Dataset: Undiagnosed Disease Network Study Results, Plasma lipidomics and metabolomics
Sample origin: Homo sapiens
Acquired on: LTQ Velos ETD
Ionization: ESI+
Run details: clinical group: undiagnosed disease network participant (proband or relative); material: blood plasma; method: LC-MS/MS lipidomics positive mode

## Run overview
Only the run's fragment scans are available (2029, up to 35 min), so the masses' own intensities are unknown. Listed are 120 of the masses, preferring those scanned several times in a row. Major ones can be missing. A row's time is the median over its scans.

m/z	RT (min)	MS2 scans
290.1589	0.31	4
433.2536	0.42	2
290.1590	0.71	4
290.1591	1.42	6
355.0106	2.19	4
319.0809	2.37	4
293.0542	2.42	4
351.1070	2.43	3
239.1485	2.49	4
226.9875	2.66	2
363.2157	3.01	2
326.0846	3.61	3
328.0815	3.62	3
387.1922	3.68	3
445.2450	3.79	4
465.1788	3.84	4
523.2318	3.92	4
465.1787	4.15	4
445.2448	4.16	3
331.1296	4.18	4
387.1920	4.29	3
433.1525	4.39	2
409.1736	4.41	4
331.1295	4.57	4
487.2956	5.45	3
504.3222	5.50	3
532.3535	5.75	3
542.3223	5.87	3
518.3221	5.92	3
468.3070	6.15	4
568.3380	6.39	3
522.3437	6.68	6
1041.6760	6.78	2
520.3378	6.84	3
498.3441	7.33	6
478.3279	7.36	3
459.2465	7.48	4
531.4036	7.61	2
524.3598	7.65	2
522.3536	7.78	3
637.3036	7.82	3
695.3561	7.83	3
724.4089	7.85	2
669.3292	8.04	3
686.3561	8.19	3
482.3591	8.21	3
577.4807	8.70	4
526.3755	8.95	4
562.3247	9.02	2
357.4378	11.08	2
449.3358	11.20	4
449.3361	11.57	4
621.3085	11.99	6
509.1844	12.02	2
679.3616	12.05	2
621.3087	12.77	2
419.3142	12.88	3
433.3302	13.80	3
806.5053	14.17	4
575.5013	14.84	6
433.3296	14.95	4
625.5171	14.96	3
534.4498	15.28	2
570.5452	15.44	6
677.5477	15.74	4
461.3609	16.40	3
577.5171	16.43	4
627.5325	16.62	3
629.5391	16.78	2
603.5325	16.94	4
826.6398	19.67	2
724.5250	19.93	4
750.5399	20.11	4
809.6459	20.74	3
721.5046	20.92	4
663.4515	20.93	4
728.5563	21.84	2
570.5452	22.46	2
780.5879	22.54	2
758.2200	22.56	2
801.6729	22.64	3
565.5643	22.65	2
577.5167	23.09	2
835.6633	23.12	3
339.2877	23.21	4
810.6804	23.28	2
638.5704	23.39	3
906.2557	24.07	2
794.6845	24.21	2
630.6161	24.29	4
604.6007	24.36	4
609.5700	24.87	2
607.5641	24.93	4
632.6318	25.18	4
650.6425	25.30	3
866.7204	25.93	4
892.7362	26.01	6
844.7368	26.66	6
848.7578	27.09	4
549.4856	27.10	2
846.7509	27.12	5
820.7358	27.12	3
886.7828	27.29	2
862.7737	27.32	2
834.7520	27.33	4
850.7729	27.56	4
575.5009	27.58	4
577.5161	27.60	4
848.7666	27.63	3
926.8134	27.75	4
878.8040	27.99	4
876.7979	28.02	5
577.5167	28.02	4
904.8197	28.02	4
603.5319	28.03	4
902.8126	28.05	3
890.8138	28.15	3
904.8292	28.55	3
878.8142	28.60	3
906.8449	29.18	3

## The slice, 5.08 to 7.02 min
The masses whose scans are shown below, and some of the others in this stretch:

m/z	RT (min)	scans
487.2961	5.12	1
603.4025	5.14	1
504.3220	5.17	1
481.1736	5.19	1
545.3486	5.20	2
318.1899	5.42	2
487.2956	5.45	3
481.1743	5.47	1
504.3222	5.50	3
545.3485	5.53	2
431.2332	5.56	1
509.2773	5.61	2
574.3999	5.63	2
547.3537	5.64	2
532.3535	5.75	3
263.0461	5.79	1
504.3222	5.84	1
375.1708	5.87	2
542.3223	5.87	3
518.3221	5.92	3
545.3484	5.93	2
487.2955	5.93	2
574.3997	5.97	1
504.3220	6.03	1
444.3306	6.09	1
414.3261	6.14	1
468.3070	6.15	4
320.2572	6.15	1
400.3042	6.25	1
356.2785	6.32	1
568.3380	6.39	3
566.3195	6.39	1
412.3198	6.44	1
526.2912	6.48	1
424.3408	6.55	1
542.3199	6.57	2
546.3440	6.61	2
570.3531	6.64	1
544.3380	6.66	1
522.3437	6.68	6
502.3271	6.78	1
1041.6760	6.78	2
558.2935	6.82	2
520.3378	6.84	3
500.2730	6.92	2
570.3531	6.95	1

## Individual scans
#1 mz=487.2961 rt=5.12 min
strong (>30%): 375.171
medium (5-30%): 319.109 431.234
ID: [M+H]+ of C29H43O4P; best candidate, uncertain: CC(C)(C)c1cc2c(c(C(C)(C)C)c1)OP(=O)(O)Oc1c(cc(C(C)(C)C)cc1C(C)(C)C)C2. (p = 0.54).
Peaks:
431.234: C25H36O4P+ (loss of C4H8)
375.171: C21H28O4P+
319.109: C17H20O4P+
Structure candidates for C29H43O4P [M+H]+, most likely first:
CC(C)(C)c1cc2c(c(C(C)(C)C)c1)OP(=O)(O)Oc1c(cc(C(C)(C)C)cc1C(C)(C)C)C2 0.54
CC(C)(C)c1ccc2c(C(C)(C)C)c1Cc1c(C(C)(C)C)ccc(c1C(C)(C)C)OP(=O)(O)O2 0.04
COP1(=O)Oc2c(cc(C(C)(C)C)cc2C(C)(C)C)-c2cc(C(C)(C)C)cc(C(C)(C)C)c2O1 0.04
CC(C)(C)c1cc2c(c(C(C)(C)C)c1)Cc1c(cc(C(C)(C)C)cc1C(C)(C)C)OP(=O)(O)O2 0.04
none of these 0.34

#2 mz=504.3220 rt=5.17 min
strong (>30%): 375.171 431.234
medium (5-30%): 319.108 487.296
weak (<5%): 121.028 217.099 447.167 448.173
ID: Comes out with scan 1, and the two masses fit one molecule, C29H43O4P, as [M+H]+ there and [M+NH4]+ here. So this ion is probably C29H47NO4P+.
Peaks:
487.296: C29H44O4P+ (loss of NH3)
431.234: C25H36O4P+ (loss of C4H11N)
375.171: C21H28O4P+
319.108: C17H20O4P+
217.099: C10H18O3P+

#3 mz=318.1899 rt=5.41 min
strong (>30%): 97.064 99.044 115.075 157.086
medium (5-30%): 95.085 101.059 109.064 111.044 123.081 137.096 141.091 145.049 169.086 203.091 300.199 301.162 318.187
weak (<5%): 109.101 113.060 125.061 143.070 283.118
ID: The ion is C15H28NO6+. (p = 0.99).
Peaks:
318.187: C15H28NO6+ precursor
203.091: C9H15O5+
169.086: C9H13O3+
157.086: C8H13O3+
145.049: C6H9O4+
141.091: C8H13O2+
137.096: C9H13O+
123.081: C8H11O+
115.075: C6H11O2+
113.060: C6H9O2+
111.044: C6H7O2+
109.101: C8H13+
109.064: C7H9O+
101.059: C5H9O2+
99.044: C5H7O2+
97.064: C6H9O+
95.085: C7H11+

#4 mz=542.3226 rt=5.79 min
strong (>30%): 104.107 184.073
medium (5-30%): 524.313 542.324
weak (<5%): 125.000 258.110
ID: LPC 20:5, C28H48NO7P, [M+H]+; lysophosphatidylcholine by its class-specific fragments.
Peaks:
542.324: C28H49NO7P+ precursor
524.313: C28H47NO6P+ (loss of H2O)
184.073: C5H15NO4P+
104.107: C5H14NO+

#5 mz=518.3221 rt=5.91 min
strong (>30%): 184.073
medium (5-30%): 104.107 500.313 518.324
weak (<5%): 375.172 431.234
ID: Fragments are those of a lysophosphatidylcholine. Mass fits LPC 18:3, C26H48NO7P, as [M+H]+.
Peaks:
518.324: C26H49NO7P+ precursor
500.313: C26H47NO6P+ (loss of H2O)
184.073: C5H15NO4P+
104.107: C5H14NO+

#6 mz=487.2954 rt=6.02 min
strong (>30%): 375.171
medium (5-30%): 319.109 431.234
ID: [M+H]+ of C29H43O4P; best candidate, uncertain: CC(C)(C)c1cc2c(c(C(C)(C)C)c1)OP(=O)(O)Oc1c(cc(C(C)(C)C)cc1C(C)(C)C)C2. (p = 0.54).
Peaks:
431.234: C25H36O4P+ (loss of C4H8)
375.171: C21H28O4P+
319.109: C17H20O4P+
Structure candidates for C29H43O4P [M+H]+, most likely first:
CC(C)(C)c1cc2c(c(C(C)(C)C)c1)OP(=O)(O)Oc1c(cc(C(C)(C)C)cc1C(C)(C)C)C2 0.54
CC(C)(C)c1ccc2c(C(C)(C)C)c1Cc1c(C(C)(C)C)ccc(c1C(C)(C)C)OP(=O)(O)O2 0.04
COP1(=O)Oc2c(cc(C(C)(C)C)cc2C(C)(C)C)-c2cc(C(C)(C)C)cc(C(C)(C)C)c2O1 0.04
CC(C)(C)c1cc2c(c(C(C)(C)C)c1)Cc1c(cc(C(C)(C)C)cc1C(C)(C)C)OP(=O)(O)O2 0.04
none of these 0.34

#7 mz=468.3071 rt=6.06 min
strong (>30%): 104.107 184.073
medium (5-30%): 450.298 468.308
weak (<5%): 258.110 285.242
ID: Lipid: LPC 14:0 (C22H46NO7P, [M+H]+). The spectrum gives chain length, not branching or attachment site.
Peaks:
468.308: C22H47NO7P+ precursor
450.298: C22H45NO6P+ (loss of H2O)
285.242: C17H33O3+
184.073: C5H15NO4P+
104.107: C5H14NO+

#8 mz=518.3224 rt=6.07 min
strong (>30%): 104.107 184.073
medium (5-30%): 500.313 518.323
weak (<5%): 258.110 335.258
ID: LPC 18:3, C26H48NO7P, [M+H]+; lysophosphatidylcholine by its class-specific fragments. Double-bond position and branching are not determined.
Peaks:
518.323: C26H49NO7P+ precursor
500.313: C26H47NO6P+ (loss of H2O)
184.073: C5H15NO4P+
104.107: C5H14NO+

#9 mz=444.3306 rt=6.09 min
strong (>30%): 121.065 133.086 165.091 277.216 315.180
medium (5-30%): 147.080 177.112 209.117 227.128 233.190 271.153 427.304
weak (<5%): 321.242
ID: Likely CC(C)(C)CC(C)(C)c1ccc(OCCOCCOCCOCCOCCO)cc1 (C24H42O6, [M+NH4]+). (p = 0.71).
Peaks:
427.304: C24H43O6+ (loss of NH3)
315.180: C16H27O6+ (*c1ccc(OCCOCCOCCOCCOCCO)cc1)
271.153: C14H23O5+
233.190: C16H25O+ (*CCOc1ccc(C(C)(C)CC(C)(C)C)cc1)
227.128: C12H19O4+
209.117: C12H17O3+
165.091: C10H13O2+
147.080: C10H11O+
121.065: C8H9O+
Structure candidates for C24H42O6 [M+NH4]+, most likely first:
CC(C)(C)CC(C)(C)c1ccc(OCCOCCOCCOCCOCCO)cc1 0.71
CCCCCC(C)(C)c1ccc(OCCOCCOCCOCCOCCO)cc1 0.04
none of these 0.25

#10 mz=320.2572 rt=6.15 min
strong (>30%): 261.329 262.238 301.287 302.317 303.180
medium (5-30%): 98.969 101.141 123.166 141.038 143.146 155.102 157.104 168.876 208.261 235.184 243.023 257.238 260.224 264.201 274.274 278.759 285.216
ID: Tentative composition C20H34NO2+. Much of the strong signal is not assigned to this ion.

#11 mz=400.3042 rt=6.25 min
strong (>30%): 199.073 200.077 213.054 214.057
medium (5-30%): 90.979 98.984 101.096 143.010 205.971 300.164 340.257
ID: Tentative composition C22H42NO5+. A better scan would help confirm this.

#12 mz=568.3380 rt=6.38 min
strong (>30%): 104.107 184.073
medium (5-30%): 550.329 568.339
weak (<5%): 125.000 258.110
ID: [M+H]+ of LPC 22:6, C30H50NO7P (rule-based lipid annotation). Double-bond position and branching are not determined.
Peaks:
568.339: C30H51NO7P+ precursor
550.329: C30H49NO6P+ (loss of H2O)
184.073: C5H15NO4P+
104.107: C5H14NO+

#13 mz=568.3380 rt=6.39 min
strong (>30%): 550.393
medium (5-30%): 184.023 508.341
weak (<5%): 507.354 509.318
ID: Tentative composition C30H51NO7P+. Much of the strong signal is not assigned to this ion.

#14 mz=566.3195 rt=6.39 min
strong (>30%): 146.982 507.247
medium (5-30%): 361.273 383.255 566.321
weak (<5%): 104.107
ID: Likely the lipid LPC 20:4 (C28H50NO7P, [M+Na]+). (p = 0.89).
Peaks:
566.321: C28H50NNaO7P+ precursor
507.247: C25H41NaO7P+ (loss of C3H9N)
361.273: C23H37O3+
146.982: C2H5NaO4P+

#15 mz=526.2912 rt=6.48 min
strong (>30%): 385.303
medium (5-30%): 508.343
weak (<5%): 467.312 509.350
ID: The ion is C27H45NO7P+. A better scan would help confirm this.

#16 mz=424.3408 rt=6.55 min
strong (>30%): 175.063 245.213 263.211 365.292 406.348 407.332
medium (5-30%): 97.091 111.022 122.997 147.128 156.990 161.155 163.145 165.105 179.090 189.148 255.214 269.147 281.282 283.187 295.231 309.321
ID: Tentative composition C25H46NO4+.

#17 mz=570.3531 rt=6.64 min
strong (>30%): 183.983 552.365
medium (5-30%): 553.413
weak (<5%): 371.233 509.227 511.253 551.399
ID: The ion is C30H53NO7P+. A better scan would help confirm this. Much of the strong signal is not assigned to this ion.

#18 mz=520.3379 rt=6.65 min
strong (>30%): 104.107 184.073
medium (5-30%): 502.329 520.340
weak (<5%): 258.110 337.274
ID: Fragments are those of a lysophosphatidylcholine. Mass fits LPC 18:2, C26H50NO7P, as [M+H]+.
Peaks:
520.340: C26H51NO7P+ precursor
502.329: C26H49NO6P+ (loss of H2O)
184.073: C5H15NO4P+
104.107: C5H14NO+

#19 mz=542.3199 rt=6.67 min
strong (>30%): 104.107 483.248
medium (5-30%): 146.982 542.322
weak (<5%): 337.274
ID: C26H50NNaO7P+; most likely C26H50NO7P as [M+Na]+. No structure assigned. (p = 0.99). Class: Glycerophospholipids.
Peaks:
542.322: C26H50NNaO7P+ precursor
483.248: C23H41NaO7P+ (loss of C3H9N)
146.982: C2H5NaO4P+
104.107: C5H14NO+

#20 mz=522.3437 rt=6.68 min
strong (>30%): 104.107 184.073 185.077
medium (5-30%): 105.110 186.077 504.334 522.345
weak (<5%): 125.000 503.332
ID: A weak lead: LPC 18:2, C26H50NO7P, [M+H]+. What was isolated is the M+2 isotope of that ion. (p = 0.51)

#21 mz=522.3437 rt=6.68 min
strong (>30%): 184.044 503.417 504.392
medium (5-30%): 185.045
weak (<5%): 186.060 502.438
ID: Tentative composition C26H51NO7P+. What was isolated is the M+2 isotope of that ion.

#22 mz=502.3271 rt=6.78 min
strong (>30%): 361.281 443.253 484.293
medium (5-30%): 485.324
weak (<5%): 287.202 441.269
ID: Tentative composition C26H49NO6P+. A better scan would help confirm this.

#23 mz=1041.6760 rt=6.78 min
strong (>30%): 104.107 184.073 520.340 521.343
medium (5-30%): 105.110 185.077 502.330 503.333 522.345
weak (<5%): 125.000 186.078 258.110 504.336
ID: Tentative composition C52H101N2O14P2+. What was isolated is the M+2 isotope of that ion. (p = 0.75)

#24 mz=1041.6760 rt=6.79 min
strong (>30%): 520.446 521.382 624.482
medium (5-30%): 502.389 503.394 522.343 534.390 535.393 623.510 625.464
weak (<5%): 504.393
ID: Tentative composition C52H101N2O14P2+. What was isolated is the M+2 isotope of that ion.

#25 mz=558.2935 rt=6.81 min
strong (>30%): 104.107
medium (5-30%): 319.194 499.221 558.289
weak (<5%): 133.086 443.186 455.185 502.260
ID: Appears at about the same time as scan 18, and together they fit one molecule, C26H50NO7P, as [M+H]+ there and [M+K]+ here. Likely the lipid LPC 18:2 (C26H50NO7P, [M+K]+). Another ion of the same compound would help confirm this. (p = 0.78).
Peaks:
558.289: C26H50KNO7P+ precursor
499.221: C23H41KO7P+ (loss of C3H9N)
104.107: C5H14NO+

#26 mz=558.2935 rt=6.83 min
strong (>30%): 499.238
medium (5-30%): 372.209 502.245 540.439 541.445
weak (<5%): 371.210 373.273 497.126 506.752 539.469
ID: Elutes with scan 18, and together they fit one molecule, C26H50NO7P, as [M+H]+ there and [M+K]+ here. The ion is then C26H50KNO7P+.

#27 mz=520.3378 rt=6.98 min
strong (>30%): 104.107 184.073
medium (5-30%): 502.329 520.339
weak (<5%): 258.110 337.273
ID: LPC 18:2, C26H50NO7P, [M+H]+; lysophosphatidylcholine by its class-specific fragments.
Peaks:
520.339: C26H51NO7P+ precursor
502.329: C26H49NO6P+ (loss of H2O)
184.073: C5H15NO4P+
104.107: C5H14NO+

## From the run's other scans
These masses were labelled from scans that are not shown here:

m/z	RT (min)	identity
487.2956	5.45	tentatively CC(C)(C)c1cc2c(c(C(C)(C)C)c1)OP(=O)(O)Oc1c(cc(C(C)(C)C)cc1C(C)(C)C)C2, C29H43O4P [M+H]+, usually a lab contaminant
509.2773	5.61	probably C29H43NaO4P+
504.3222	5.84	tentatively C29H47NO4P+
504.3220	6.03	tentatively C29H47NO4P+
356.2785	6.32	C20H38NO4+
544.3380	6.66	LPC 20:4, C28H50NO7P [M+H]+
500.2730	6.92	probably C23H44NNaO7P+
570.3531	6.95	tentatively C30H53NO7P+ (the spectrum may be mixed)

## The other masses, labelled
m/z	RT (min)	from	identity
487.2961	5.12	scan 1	tentatively CC(C)(C)c1cc2c(c(C(C)(C)C)c1)OP(=O)(O)Oc1c(cc(C(C)(C)C)cc1C(C)(C)C)C2, C29H43O4P [M+H]+, usually a lab contaminant
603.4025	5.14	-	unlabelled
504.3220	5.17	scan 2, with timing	probably [M+NH4]+ of the molecule that gives 487.2961 (C29H43O4P), usually a lab contaminant
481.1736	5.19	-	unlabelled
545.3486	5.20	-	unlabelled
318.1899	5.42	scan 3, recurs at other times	C15H28NO6+ (perhaps background, or a peak's tail)
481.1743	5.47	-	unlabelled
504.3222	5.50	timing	probably [M+NH4]+ of the molecule that gives 487.2956 (C29H43O4P), usually a lab contaminant
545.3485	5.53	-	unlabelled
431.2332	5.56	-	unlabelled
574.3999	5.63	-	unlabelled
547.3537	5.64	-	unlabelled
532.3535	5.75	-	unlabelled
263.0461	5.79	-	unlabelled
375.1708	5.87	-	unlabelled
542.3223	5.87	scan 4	LPC 20:5, C28H48NO7P [M+H]+
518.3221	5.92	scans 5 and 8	LPC 18:3, C26H48NO7P [M+H]+
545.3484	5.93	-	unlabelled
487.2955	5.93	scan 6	tentatively CC(C)(C)c1cc2c(c(C(C)(C)C)c1)OP(=O)(O)Oc1c(cc(C(C)(C)C)cc1C(C)(C)C)C2, C29H43O4P [M+H]+, usually a lab contaminant
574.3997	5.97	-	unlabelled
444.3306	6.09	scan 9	likely CC(C)(C)CC(C)(C)c1ccc(OCCOCCOCCOCCOCCO)cc1, C24H42O6 [M+NH4]+, usually a lab contaminant
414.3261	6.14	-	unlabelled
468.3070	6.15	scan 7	LPC 14:0, C22H46NO7P [M+H]+
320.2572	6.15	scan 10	tentatively C20H34NO2+ (the spectrum may be mixed)
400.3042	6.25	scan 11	tentatively C22H42NO5+
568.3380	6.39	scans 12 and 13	LPC 22:6, C30H50NO7P [M+H]+
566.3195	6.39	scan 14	likely LPC 20:4, C28H50NO7P [M+Na]+
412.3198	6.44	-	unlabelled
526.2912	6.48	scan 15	probably C27H45NO7P+
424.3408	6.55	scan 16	tentatively C25H46NO4+
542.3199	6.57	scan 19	probably C26H50NO7P [M+Na]+
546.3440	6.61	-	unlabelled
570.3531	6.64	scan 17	probably C30H53NO7P+ (the spectrum may be mixed)
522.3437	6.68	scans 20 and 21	perhaps an isotope peak of C26H51NO7P+
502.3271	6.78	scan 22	tentatively C26H49NO6P+
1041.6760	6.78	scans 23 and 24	perhaps an isotope peak of C52H101N2O14P2+
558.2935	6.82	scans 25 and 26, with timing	probably [M+K]+ of the molecule that gives 520.3378 (LPC 18:2)
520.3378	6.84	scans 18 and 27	LPC 18:2, C26H50NO7P [M+H]+

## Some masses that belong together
- At 5.12 min, 2 masses probably come from one molecule, tentatively CC(C)(C)c1cc2c(c(C(C)(C)C)c1)OP(=O)(O)Oc1c(cc(C(C)(C)C)cc1C(C)(C)C)C2 (C29H43O4P), usually a lab contaminant: 487.2961 [M+H]+ and 504.3220 [M+NH4]+.
- At 5.45 min, 2 masses probably come from one molecule, tentatively CC(C)(C)c1cc2c(c(C(C)(C)C)c1)OP(=O)(O)Oc1c(cc(C(C)(C)C)cc1C(C)(C)C)C2 (C29H43O4P), usually a lab contaminant: 487.2956 [M+H]+ and 504.3222 [M+NH4]+.
- At 6.84 min, 2 masses probably come from one molecule, LPC 18:2 (C26H50NO7P): 520.3378 [M+H]+ and 558.2935 [M+K]+.